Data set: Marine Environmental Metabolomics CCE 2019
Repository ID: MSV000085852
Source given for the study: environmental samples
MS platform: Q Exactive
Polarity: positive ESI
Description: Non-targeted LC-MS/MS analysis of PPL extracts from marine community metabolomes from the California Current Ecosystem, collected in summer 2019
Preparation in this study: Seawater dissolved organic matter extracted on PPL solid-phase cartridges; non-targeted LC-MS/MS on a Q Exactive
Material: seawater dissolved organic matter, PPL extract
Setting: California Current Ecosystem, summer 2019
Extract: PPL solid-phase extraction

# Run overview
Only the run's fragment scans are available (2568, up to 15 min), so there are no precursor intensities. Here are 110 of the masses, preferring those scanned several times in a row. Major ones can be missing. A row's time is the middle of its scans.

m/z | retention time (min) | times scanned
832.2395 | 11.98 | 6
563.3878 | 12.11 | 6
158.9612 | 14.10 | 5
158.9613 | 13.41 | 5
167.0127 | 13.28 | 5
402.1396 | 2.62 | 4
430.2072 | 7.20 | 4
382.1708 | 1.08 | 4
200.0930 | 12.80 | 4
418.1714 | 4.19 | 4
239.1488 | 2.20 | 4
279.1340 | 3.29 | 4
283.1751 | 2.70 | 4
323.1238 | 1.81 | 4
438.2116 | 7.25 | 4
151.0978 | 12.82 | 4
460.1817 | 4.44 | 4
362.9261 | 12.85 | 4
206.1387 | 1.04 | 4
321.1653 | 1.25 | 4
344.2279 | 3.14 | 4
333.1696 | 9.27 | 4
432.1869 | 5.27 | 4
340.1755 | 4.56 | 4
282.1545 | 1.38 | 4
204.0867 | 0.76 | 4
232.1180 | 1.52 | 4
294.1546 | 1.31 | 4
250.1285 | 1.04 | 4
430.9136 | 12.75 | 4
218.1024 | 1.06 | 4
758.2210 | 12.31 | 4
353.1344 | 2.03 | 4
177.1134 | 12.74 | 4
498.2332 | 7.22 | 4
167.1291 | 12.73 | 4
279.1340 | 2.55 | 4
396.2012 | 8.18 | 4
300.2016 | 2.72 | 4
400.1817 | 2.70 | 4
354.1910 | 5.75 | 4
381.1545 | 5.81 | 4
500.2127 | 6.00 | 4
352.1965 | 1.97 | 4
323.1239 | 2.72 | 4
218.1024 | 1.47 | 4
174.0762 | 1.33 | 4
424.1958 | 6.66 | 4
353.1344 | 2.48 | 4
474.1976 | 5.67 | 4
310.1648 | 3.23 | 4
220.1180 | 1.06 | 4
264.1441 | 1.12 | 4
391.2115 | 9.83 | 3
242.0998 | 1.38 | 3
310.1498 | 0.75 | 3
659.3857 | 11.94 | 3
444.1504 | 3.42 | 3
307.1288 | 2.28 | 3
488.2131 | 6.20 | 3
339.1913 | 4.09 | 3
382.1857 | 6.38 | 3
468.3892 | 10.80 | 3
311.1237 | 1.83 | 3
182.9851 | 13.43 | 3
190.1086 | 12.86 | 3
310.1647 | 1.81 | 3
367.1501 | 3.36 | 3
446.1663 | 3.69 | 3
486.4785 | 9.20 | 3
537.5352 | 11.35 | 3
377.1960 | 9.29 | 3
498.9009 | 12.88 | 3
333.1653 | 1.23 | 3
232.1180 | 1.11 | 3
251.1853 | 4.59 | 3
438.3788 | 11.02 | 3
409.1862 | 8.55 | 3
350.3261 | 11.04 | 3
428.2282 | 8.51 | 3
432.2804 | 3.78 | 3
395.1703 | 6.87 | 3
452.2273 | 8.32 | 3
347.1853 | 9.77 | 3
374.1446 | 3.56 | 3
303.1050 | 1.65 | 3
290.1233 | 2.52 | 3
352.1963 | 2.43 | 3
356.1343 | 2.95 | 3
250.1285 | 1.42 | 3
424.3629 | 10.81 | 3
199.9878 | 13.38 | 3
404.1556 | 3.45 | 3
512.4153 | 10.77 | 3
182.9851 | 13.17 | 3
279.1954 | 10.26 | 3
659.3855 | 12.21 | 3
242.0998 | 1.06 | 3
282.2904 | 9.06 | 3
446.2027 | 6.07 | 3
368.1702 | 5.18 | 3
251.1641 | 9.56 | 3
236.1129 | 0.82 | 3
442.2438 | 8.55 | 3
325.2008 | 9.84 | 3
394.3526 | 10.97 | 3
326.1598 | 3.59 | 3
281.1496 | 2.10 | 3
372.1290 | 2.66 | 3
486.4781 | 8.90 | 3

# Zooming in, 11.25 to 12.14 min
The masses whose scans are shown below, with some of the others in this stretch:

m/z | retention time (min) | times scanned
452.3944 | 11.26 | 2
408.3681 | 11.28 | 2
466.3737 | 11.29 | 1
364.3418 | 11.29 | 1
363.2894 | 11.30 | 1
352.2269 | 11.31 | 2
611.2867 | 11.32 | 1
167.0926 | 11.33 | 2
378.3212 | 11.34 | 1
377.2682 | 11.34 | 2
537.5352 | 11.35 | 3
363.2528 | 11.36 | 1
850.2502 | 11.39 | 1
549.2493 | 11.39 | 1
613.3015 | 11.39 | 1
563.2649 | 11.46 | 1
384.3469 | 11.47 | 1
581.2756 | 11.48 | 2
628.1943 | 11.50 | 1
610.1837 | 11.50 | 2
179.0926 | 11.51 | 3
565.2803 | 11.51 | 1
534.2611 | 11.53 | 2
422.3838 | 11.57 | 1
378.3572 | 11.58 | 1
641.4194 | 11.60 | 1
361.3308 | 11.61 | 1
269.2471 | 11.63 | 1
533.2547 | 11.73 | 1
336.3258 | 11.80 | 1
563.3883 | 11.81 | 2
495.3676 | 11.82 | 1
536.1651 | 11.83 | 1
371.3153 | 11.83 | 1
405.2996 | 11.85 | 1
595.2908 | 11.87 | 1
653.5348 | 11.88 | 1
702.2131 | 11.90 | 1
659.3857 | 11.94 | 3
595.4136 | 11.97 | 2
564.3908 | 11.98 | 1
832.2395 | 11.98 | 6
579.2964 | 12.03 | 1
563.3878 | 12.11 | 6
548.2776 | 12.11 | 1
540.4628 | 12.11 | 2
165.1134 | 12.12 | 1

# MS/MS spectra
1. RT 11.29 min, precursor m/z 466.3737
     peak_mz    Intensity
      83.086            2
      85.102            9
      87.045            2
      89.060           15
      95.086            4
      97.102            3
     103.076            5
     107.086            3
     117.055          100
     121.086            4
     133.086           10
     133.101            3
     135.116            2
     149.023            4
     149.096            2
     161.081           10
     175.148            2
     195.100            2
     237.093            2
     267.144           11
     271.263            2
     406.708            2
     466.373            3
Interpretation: Tentatively CCCCCCCCCCCCCOCCOCCOCCOCCOCC(=O)OC or a related isomer (C24H48O7, [M+NH4]+). Class: Carboxylic acids and derivatives.
Fragment ions: m/z 85.102 C6H13+; m/z 103.076 C5H11O2+; m/z 117.055 C5H9O3+; m/z 161.081 C7H13O4+; m/z 466.373 C24H52NO7+ precursor

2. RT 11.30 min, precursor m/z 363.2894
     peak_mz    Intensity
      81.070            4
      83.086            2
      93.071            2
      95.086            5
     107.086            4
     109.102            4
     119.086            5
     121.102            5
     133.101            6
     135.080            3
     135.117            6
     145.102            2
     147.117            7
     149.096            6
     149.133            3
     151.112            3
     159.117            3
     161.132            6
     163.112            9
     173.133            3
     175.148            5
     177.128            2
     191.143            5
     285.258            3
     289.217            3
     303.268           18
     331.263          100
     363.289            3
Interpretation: The ion is C23H39O3+.
Fragment ions: m/z 95.086 C7H11+; m/z 119.086 C9H11+; m/z 121.102 C9H13+; m/z 133.101 C10H13+; m/z 135.117 C10H15+; m/z 147.117 C11H15+; m/z 149.096 C10H13O+; m/z 161.132 C12H17+; m/z 163.112 C11H15O+; m/z 175.148 C13H19+ loss of C10H20O3; m/z 191.143 C13H19O+ loss of C10H20O2; m/z 303.268 C21H35O+ loss of C2H4O2; m/z 331.263 C22H35O2+ loss of CH4O; m/z 363.289 C23H39O3+ precursor

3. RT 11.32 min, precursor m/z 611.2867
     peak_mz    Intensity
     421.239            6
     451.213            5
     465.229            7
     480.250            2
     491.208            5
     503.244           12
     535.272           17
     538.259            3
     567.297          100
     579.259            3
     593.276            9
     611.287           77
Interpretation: Likely formula C35H38N4O6 ([M+H]+, ion C35H39N4O6+). Class: Tetrapyrroles and derivatives.
Structure candidates for C35H38N4O6 [M+H]+, most likely first: 19% CCC1c2cc3[nH]c4c(c3C)C(=O)C(C(=O)O)c4c3nc(cc4[nH]c(cc(n2)C1C)c(C(C)=O)c4C)C(C)C3CCC(=O)OC; 4% CCC1c2cc3[nH]c4c(c3C)C(=O)C(C(=O)OC)c4c3nc(cc4[nH]c(cc(n2)C1C)c(C(C)=O)c4C)C(C)C3CCC(=O)O; 77% something else
Fragment ions: m/z 451.213 C27H31O6+ loss of C8H8N4; m/z 491.208 C30H27N4O3+ loss of C5H12O3; m/z 535.272 C33H35N4O3+ loss of C2H4O3; m/z 567.297 C34H39N4O4+ loss of CO2; m/z 593.276 C35H37N4O5+ loss of H2O; m/z 611.287 C35H39N4O6+ precursor

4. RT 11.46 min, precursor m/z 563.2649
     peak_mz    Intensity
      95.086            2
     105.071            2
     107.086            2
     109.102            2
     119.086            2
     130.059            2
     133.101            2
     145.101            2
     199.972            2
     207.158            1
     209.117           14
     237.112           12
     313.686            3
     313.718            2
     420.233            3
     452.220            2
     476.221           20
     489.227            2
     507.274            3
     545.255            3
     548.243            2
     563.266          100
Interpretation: The ion is C34H35N4O4+. Another ion of the same compound would help confirm this.
Fragment ions: m/z 95.086 C7H11+; m/z 105.071 C8H9+; m/z 107.086 C8H11+; m/z 109.102 C8H13+; m/z 119.086 C9H11+; m/z 133.101 C10H13+; m/z 145.101 C11H13+; m/z 209.117 C12H17O3+; m/z 237.112 C11H15N3O3+•; m/z 420.233 C30H30NO+ loss of C4H5N3O3; m/z 476.221 C30H28N4O2+•; m/z 545.255 C34H33N4O3+ loss of H2O; m/z 563.266 C34H35N4O4+ precursor

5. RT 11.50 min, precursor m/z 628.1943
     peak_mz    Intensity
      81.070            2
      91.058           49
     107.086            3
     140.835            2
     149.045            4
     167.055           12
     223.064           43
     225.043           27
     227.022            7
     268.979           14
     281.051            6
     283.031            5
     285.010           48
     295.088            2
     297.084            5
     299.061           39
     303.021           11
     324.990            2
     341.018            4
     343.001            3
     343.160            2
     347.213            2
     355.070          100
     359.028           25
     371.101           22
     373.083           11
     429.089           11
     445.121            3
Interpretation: Likely siloxane background ion.

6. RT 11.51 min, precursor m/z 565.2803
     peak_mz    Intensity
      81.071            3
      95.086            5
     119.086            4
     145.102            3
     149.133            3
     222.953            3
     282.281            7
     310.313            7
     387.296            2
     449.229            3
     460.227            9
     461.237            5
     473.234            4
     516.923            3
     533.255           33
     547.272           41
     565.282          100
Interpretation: Likely formula C34H36N4O4 ([M+H]+, ion C34H37N4O4+). Class: Tetrapyrroles and derivatives.
Structure candidates for C34H36N4O4 [M+H]+, most likely first: 16% C=Cc1c(C)c2cc3nc(c4c5nc(cc6[nH]c(cc1[nH]2)c(C)c6CC)C(C)=C5COC4=O)C(CCC(=O)OC)C3C; 6% C=Cc1c2[nH]c(c1C)C=C1NC(=C3c4[nH]c(c(C)c4C(=O)C3C(=O)OC)C=c3[nH]c(c(C=O)c3CC)=C2)C(CC)C1C; 6% C=Cc1c2[nH]c(c1C)C=C1NC(=C3c4[nH]c(c(C)c4C(=O)C3C=O)C=c3[nH]c(c(C)c3CC)=C2)C(CCC(=O)O)C1C; 72% something else
Fragment ions: m/z 81.071 C6H9+; m/z 95.086 C7H11+; m/z 119.086 C9H11+; m/z 145.102 C11H13+; m/z 149.133 C11H17+; m/z 461.237 C32H31NO2+•; m/z 473.234 C31H29N4O+ loss of C3H8O3; m/z 533.255 C33H33N4O3+ loss of CH4O; m/z 547.272 C34H35N4O3+ loss of H2O; m/z 565.282 C34H37N4O4+ precursor

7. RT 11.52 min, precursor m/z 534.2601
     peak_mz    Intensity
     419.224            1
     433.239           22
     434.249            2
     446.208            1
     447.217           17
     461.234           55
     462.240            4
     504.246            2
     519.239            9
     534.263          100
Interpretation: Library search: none. Candidate ion formulas, none certain: C30H36N3O6+ 0.31.

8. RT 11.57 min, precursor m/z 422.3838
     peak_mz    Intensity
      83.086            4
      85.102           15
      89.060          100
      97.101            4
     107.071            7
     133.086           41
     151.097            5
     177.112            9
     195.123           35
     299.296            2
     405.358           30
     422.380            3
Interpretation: Tentatively 2-[2-[2-(2-pentadecoxyethoxy)ethoxy]ethoxy]ethanol, CCCCCCCCCCCCCCCOCCOCCOCCOCCO or a related isomer (C23H48O5, [M+NH4]+). Class: Organooxygen compounds.
Fragment ions: m/z 85.102 C6H13+; m/z 107.071 C4H11O3+; m/z 151.097 C6H15O4+; m/z 195.123 C8H19O5+; m/z 405.358 C23H49O5+ loss of NH3

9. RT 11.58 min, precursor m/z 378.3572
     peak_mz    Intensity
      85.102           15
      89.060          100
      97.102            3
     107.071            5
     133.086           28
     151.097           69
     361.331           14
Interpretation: Tentatively 2-[2-(2-pentadecoxyethoxy)ethoxy]ethanol, CCCCCCCCCCCCCCCOCCOCCOCCO or a related isomer (C21H44O4, [M+NH4]+). Class: Organooxygen compounds.
Fragment ions: m/z 85.102 C6H13+; m/z 107.071 C4H11O3+; m/z 151.097 C6H15O4+; m/z 361.331 C21H45O4+ loss of NH3

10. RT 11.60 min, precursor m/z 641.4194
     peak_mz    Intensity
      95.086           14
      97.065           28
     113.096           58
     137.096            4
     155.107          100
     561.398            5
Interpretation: [M+H]+ of C42H56O5; best candidate, uncertain: Crassostreaxanthin A acetate, CC(=O)CC1CC(C)C(C)(CC(=O)C(C)=CC=CC(C)=CC=CC=C(C)C=CC=C(C)C#CC2=C(C)CC(OC(C)=O)CC2(C)C)O1.
Structure candidates for C42H56O5 [M+H]+, most likely first: 66% Crassostreaxanthin A acetate, CC(=O)CC1CC(C)C(C)(CC(=O)C(C)=CC=CC(C)=CC=CC=C(C)C=CC=C(C)C#CC2=C(C)CC(OC(C)=O)CC2(C)C)O1; 34% something else
Fragment ions: m/z 95.086 C7H11+; m/z 97.065 C6H9O+; m/z 113.096 C7H13O+; m/z 155.107 C9H15O2+

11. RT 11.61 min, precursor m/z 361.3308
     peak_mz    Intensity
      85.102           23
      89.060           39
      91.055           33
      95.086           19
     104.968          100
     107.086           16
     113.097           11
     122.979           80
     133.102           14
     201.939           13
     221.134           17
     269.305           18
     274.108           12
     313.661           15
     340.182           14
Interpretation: Elutes with scan 9, and the two masses fit one molecule, C21H44O4, as [M+NH4]+ there and [M+H]+ here. That would make the ion C21H45O4+.

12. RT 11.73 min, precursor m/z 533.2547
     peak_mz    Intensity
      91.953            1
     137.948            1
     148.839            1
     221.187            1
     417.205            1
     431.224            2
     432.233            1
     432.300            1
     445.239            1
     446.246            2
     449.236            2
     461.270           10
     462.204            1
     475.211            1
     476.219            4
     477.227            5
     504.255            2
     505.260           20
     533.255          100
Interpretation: Likely formula C33H32N4O3 ([M+H]+, ion C33H33N4O3+). Class: Tetrapyrroles and derivatives.
Fragment ions: m/z 431.224 C29H27N4+ loss of C4H6O3; m/z 432.233 C31H30NO+ loss of C2H3N3O2; m/z 445.239 C30H29N4+ loss of C3H4O3; m/z 449.236 C29H29N4O+ loss of C4H4O2; m/z 505.260 C32H33N4O2+ loss of CO; m/z 533.255 C33H33N4O3+ precursor

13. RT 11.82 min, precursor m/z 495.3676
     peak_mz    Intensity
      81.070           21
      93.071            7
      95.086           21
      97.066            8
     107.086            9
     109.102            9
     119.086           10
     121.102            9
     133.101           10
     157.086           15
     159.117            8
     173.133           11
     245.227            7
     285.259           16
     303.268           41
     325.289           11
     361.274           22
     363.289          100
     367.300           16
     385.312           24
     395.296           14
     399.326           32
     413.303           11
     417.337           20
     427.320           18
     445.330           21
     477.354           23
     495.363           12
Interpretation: Likely formula C29H50O6 ([M+H]+, ion C29H51O6+).
Fragment ions: m/z 81.070 C6H9+; m/z 93.071 C7H9+; m/z 95.086 C7H11+; m/z 97.066 C6H9O+; m/z 107.086 C8H11+; m/z 109.102 C8H13+; m/z 119.086 C9H11+; m/z 121.102 C9H13+; m/z 133.101 C10H13+; m/z 157.086 C8H13O3+; m/z 159.117 C12H15+; m/z 173.133 C13H17+; m/z 245.227 C18H29+; m/z 285.259 C21H33+; m/z 361.274 C23H37O3+ loss of C6H14O3; m/z 363.289 C23H39O3+ loss of C6H12O3; m/z 367.300 C26H39O+; m/z 385.312 C26H41O2+; m/z 395.296 C27H39O2+; m/z 399.326 C27H43O2+; m/z 417.337 C27H45O3+ loss of C2H6O3

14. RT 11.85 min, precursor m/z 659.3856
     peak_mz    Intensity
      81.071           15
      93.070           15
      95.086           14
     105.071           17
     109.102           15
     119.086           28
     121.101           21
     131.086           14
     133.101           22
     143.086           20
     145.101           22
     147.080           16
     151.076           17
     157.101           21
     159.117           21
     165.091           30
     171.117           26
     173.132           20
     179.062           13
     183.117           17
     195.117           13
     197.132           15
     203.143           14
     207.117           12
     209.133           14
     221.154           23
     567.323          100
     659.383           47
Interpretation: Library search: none. Formula: undetermined. Fragments with one fitting formula: 173.132 C13H17+, 159.117 C12H15+, 157.101 C12H13+, 145.101 C11H13+, 143.086 C11H11+, 133.101 C10H13+, 131.086 C10H11+, 121.101 C9H13+, 119.086 C9H11+, 109.102 C8H13+, 105.071 C8H9+, 95.086 C7H11+, 93.070 C7H9+, 81.071 C6H9+.

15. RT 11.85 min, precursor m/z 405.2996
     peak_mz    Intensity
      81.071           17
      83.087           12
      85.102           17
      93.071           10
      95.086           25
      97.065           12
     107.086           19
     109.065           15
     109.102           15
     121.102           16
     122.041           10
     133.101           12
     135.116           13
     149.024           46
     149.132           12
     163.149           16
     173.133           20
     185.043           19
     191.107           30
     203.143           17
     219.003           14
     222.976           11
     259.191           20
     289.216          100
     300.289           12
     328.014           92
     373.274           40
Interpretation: Tentative composition C25H41O4+.
Structure candidates for C25H40O4 [M+H]+, most likely first: 14% CC(=O)OC(C)C1C(OC(C)=O)CC2C3CCC4CCCCC4(C)C3CCC21C; 7% CC(=O)OC1CCC2(C)C(CCC3C2CCC2(C)C(C(C)OC(C)=O)CCC32)C1; 6% CC(=O)OC1CCC(OC(C)=O)C(CC2(C)C(C)CCC3(C)C(C)=CCCC32)C1; 73% something else
Fragment ions: m/z 81.071 C6H9+; m/z 85.102 C6H13+; m/z 93.071 C7H9+; m/z 95.086 C7H11+; m/z 97.065 C6H9O+; m/z 107.086 C8H11+; m/z 109.065 C7H9O+; m/z 109.102 C8H13+; m/z 121.102 C9H13+; m/z 135.116 C10H15+; m/z 149.024 C8H5O3+; m/z 149.132 C11H17+; m/z 163.149 C12H19+; m/z 173.133 C13H17+; m/z 191.107 C12H15O2+; m/z 203.143 C14H19O+; m/z 259.191 C14H27O4+ loss of C11H14; m/z 373.274 C24H37O3+ loss of CH4O

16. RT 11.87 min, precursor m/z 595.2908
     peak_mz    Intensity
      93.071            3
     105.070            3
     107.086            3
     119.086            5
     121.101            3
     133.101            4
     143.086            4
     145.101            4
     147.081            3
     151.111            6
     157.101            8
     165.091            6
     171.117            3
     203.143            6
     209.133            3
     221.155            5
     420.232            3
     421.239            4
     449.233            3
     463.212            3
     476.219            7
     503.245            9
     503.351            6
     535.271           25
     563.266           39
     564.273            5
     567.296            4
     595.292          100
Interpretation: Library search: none. Candidate ion formulas, none certain: C35H39N4O5+ 0.10. Neutral losses: CH4O to 563.266, C2H4O2 to 535.271. Fragments with one fitting formula: 171.117 C13H15+, 157.101 C12H13+, 145.101 C11H13+, 143.086 C11H11+, 133.101 C10H13+, 121.101 C9H13+, 119.086 C9H11+, 107.086 C8H11+, 105.070 C8H9+, 93.071 C7H9+.

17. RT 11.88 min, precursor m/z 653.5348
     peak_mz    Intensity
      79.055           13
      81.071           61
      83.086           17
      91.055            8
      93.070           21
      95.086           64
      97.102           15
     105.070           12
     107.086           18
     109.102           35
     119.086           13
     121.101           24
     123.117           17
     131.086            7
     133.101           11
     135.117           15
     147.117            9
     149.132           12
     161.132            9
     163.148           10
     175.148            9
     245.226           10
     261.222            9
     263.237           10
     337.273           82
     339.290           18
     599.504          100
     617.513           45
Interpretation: Tentative composition C39H73O7+.
Fragment ions: m/z 79.055 C6H7+; m/z 81.071 C6H9+; m/z 83.086 C6H11+; m/z 91.055 C7H7+; m/z 93.070 C7H9+; m/z 95.086 C7H11+; m/z 97.102 C7H13+; m/z 105.070 C8H9+; m/z 107.086 C8H11+; m/z 109.102 C8H13+; m/z 119.086 C9H11+; m/z 121.101 C9H13+; m/z 123.117 C9H15+; m/z 131.086 C10H11+; m/z 133.101 C10H13+; m/z 135.117 C10H15+; m/z 147.117 C11H15+; m/z 149.132 C11H17+; m/z 161.132 C12H17+; m/z 163.148 C12H19+; m/z 175.148 C13H19+; m/z 245.226 C18H29+; m/z 261.222 C18H29O+; m/z 263.237 C18H31O+; m/z 339.290 C21H39O3+; m/z 599.504 C39H67O4+ loss of 3 H2O

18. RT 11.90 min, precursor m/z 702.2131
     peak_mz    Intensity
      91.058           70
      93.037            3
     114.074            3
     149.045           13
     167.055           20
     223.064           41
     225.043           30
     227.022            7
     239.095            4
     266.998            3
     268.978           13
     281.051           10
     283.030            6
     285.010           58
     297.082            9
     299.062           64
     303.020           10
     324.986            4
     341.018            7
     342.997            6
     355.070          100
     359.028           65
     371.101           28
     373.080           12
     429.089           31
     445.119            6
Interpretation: Likely siloxane background ion.

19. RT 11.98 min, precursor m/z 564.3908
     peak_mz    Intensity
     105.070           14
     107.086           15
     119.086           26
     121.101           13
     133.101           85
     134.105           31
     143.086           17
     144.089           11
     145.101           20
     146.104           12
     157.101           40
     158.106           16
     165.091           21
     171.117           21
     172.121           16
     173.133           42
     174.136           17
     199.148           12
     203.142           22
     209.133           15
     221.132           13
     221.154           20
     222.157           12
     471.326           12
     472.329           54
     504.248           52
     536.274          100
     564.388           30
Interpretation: Tentative composition C40H51O2+. The selected precursor is its M+1 isotope peak.

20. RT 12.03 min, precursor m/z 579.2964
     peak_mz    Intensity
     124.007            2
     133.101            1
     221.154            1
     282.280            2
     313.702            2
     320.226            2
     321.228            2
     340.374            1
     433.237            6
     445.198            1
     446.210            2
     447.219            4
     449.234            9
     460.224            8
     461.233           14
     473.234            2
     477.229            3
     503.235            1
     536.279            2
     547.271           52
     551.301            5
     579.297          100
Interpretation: Likely formula C35H38N4O4 ([M+H]+, ion C35H39N4O4+). Class: Tetrapyrroles and derivatives.
Structure candidates for C35H38N4O4 [M+H]+, most likely first: 26% C=Cc1c2[nH]c(c1C)C=C1NC(=C3c4[nH]c(c(C)c4C(=O)C3C(=O)OC)C=c3[nH]c(c(C)c3CC)=C2)C(CCC=O)C1C; 7% C=Cc1c2[nH]c(c1C)C=C1NC(=C3c4[nH]c(c(C)c4C(=O)C3C(=O)OC)C=c3[nH]c(c(C=O)c3CC)=C2)C(CCC)C1C; 6% C=C1C(=O)c2c(C)c3cc4nc(cc5nc(cc6[nH]c(c1c2[nH]3)C(CCC(=O)OC)C6C)C(C)=C5COC)C(C)=C4CC; 61% something else
Fragment ions: m/z 433.237 C26H31N3O3+•; m/z 447.219 C29H27N4O+ loss of C6H12O3; m/z 449.234 C29H29N4O+ loss of C6H10O3; m/z 460.224 C27H30N3O4+ loss of C8H9N; m/z 461.233 C27H31N3O4+•; m/z 477.229 C30H29N4O2+ loss of C5H10O2; m/z 547.271 C34H35N4O3+ loss of CH4O; m/z 579.297 C35H39N4O4+ precursor

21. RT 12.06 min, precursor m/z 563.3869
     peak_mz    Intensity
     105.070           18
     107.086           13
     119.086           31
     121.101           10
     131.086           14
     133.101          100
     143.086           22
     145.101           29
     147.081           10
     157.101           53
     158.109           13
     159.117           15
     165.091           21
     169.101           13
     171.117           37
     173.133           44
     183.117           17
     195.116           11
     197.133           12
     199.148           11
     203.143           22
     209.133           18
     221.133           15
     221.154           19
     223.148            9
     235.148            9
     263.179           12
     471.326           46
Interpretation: Likely formula C40H50O2 ([M+H]+, ion C40H51O2+).
Fragment ions: m/z 105.070 C8H9+; m/z 107.086 C8H11+; m/z 119.086 C9H11+; m/z 121.101 C9H13+; m/z 131.086 C10H11+; m/z 133.101 C10H13+; m/z 143.086 C11H11+; m/z 145.101 C11H13+; m/z 147.081 C10H11O+; m/z 157.101 C12H13+; m/z 158.109 C12H14+•; m/z 159.117 C12H15+; m/z 165.091 C10H13O2+; m/z 169.101 C13H13+; m/z 171.117 C13H15+; m/z 173.133 C13H17+; m/z 183.117 C14H15+; m/z 195.116 C15H15+; m/z 197.133 C15H17+; m/z 203.143 C14H19O+; m/z 209.133 C16H17+; m/z 221.133 C17H17+; m/z 221.154 C14H21O2+; m/z 223.148 C17H19+; m/z 235.148 C18H19+; m/z 263.179 C20H23+; m/z 471.326 C33H43O2+ loss of C7H8

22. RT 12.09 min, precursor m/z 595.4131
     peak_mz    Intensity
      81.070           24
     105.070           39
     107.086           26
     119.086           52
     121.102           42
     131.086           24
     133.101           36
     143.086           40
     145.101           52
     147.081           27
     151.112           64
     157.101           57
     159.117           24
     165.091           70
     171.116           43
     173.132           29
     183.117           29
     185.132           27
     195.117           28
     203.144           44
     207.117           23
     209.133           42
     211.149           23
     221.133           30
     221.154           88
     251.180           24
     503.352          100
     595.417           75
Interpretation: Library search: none. Formula: undetermined. Fragments with one fitting formula: 173.132 C13H17+, 145.101 C11H13+, 143.086 C11H11+, 133.101 C10H13+, 131.086 C10H11+, 121.102 C9H13+, 119.086 C9H11+, 107.086 C8H11+, 105.070 C8H9+, 81.070 C6H9+.

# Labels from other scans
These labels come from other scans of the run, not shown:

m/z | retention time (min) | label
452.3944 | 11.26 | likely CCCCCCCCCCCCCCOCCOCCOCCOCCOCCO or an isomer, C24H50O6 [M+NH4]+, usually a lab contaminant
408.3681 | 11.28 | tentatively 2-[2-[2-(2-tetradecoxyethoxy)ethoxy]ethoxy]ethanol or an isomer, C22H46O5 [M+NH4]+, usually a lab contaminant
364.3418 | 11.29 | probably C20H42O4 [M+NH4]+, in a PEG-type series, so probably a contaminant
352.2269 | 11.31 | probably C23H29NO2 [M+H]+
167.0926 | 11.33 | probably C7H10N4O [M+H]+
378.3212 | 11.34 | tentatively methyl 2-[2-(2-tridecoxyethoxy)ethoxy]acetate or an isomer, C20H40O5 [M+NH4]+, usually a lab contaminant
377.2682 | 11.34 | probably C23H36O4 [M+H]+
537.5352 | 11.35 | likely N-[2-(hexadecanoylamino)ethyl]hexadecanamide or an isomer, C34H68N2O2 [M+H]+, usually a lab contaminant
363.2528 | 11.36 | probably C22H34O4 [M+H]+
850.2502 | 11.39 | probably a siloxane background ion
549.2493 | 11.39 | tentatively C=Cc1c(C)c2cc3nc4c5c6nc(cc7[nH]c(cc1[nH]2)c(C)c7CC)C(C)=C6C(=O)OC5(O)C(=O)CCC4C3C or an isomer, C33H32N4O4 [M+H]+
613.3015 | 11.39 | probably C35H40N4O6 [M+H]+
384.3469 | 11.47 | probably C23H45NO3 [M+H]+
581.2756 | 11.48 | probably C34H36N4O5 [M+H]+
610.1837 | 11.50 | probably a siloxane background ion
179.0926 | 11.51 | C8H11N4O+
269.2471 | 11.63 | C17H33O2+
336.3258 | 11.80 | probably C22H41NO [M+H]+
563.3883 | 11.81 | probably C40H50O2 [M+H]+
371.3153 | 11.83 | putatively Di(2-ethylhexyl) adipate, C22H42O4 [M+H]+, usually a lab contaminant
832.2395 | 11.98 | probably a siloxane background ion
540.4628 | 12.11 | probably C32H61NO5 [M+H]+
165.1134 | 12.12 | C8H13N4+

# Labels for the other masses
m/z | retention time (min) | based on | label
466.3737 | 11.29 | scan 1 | tentatively CCCCCCCCCCCCCOCCOCCOCCOCCOCC(=O)OC or an isomer, C24H48O7 [M+NH4]+, usually a lab contaminant
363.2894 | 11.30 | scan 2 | C23H39O3+
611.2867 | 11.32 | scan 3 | probably C35H38N4O6 [M+H]+
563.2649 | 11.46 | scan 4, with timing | probably [M+H-H2O]+ of the molecule that gives 581.2756 (C34H36N4O5)
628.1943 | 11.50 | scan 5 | probably a siloxane background ion
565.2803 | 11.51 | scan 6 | probably C34H36N4O4 [M+H]+
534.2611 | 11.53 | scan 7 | no label
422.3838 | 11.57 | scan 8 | tentatively 2-[2-[2-(2-pentadecoxyethoxy)ethoxy]ethoxy]ethanol or an isomer, C23H48O5 [M+NH4]+, usually a lab contaminant
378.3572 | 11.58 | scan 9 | tentatively 2-[2-(2-pentadecoxyethoxy)ethoxy]ethanol or an isomer, C21H44O4 [M+NH4]+, usually a lab contaminant
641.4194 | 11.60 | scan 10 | tentatively Crassostreaxanthin A acetate, C42H56O5 [M+H]+
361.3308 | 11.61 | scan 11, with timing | probably [M+H]+ of the molecule that gives 378.3572 (tentatively 2-[2-(2-pentadecoxyethoxy)ethoxy]ethanol or an isomer), usually a lab contaminant
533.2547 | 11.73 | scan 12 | probably C33H32N4O3 [M+H]+
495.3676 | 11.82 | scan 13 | probably C29H50O6 [M+H]+
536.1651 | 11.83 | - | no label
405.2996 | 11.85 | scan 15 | tentatively C25H41O4+
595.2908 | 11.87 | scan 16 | no label
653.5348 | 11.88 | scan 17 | tentatively C39H73O7+
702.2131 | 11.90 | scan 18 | probably a siloxane background ion
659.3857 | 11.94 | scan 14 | no label
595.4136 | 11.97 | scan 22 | no label
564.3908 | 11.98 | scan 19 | perhaps an isotope peak of C40H51O2+
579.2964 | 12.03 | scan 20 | probably C35H38N4O4 [M+H]+
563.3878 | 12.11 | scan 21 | probably C40H50O2 [M+H]+
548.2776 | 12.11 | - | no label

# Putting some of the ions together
- At 11.48 min, 2 masses probably come from one molecule, C34H36N4O5: 581.2756 [M+H]+ and 563.2649 [M+H-H2O]+.
- At 11.58 min, 2 masses probably come from one molecule, tentatively 2-[2-(2-pentadecoxyethoxy)ethoxy]ethanol or an isomer (C21H44O4), usually a lab contaminant: 378.3572 [M+NH4]+ and 361.3308 [M+H]+.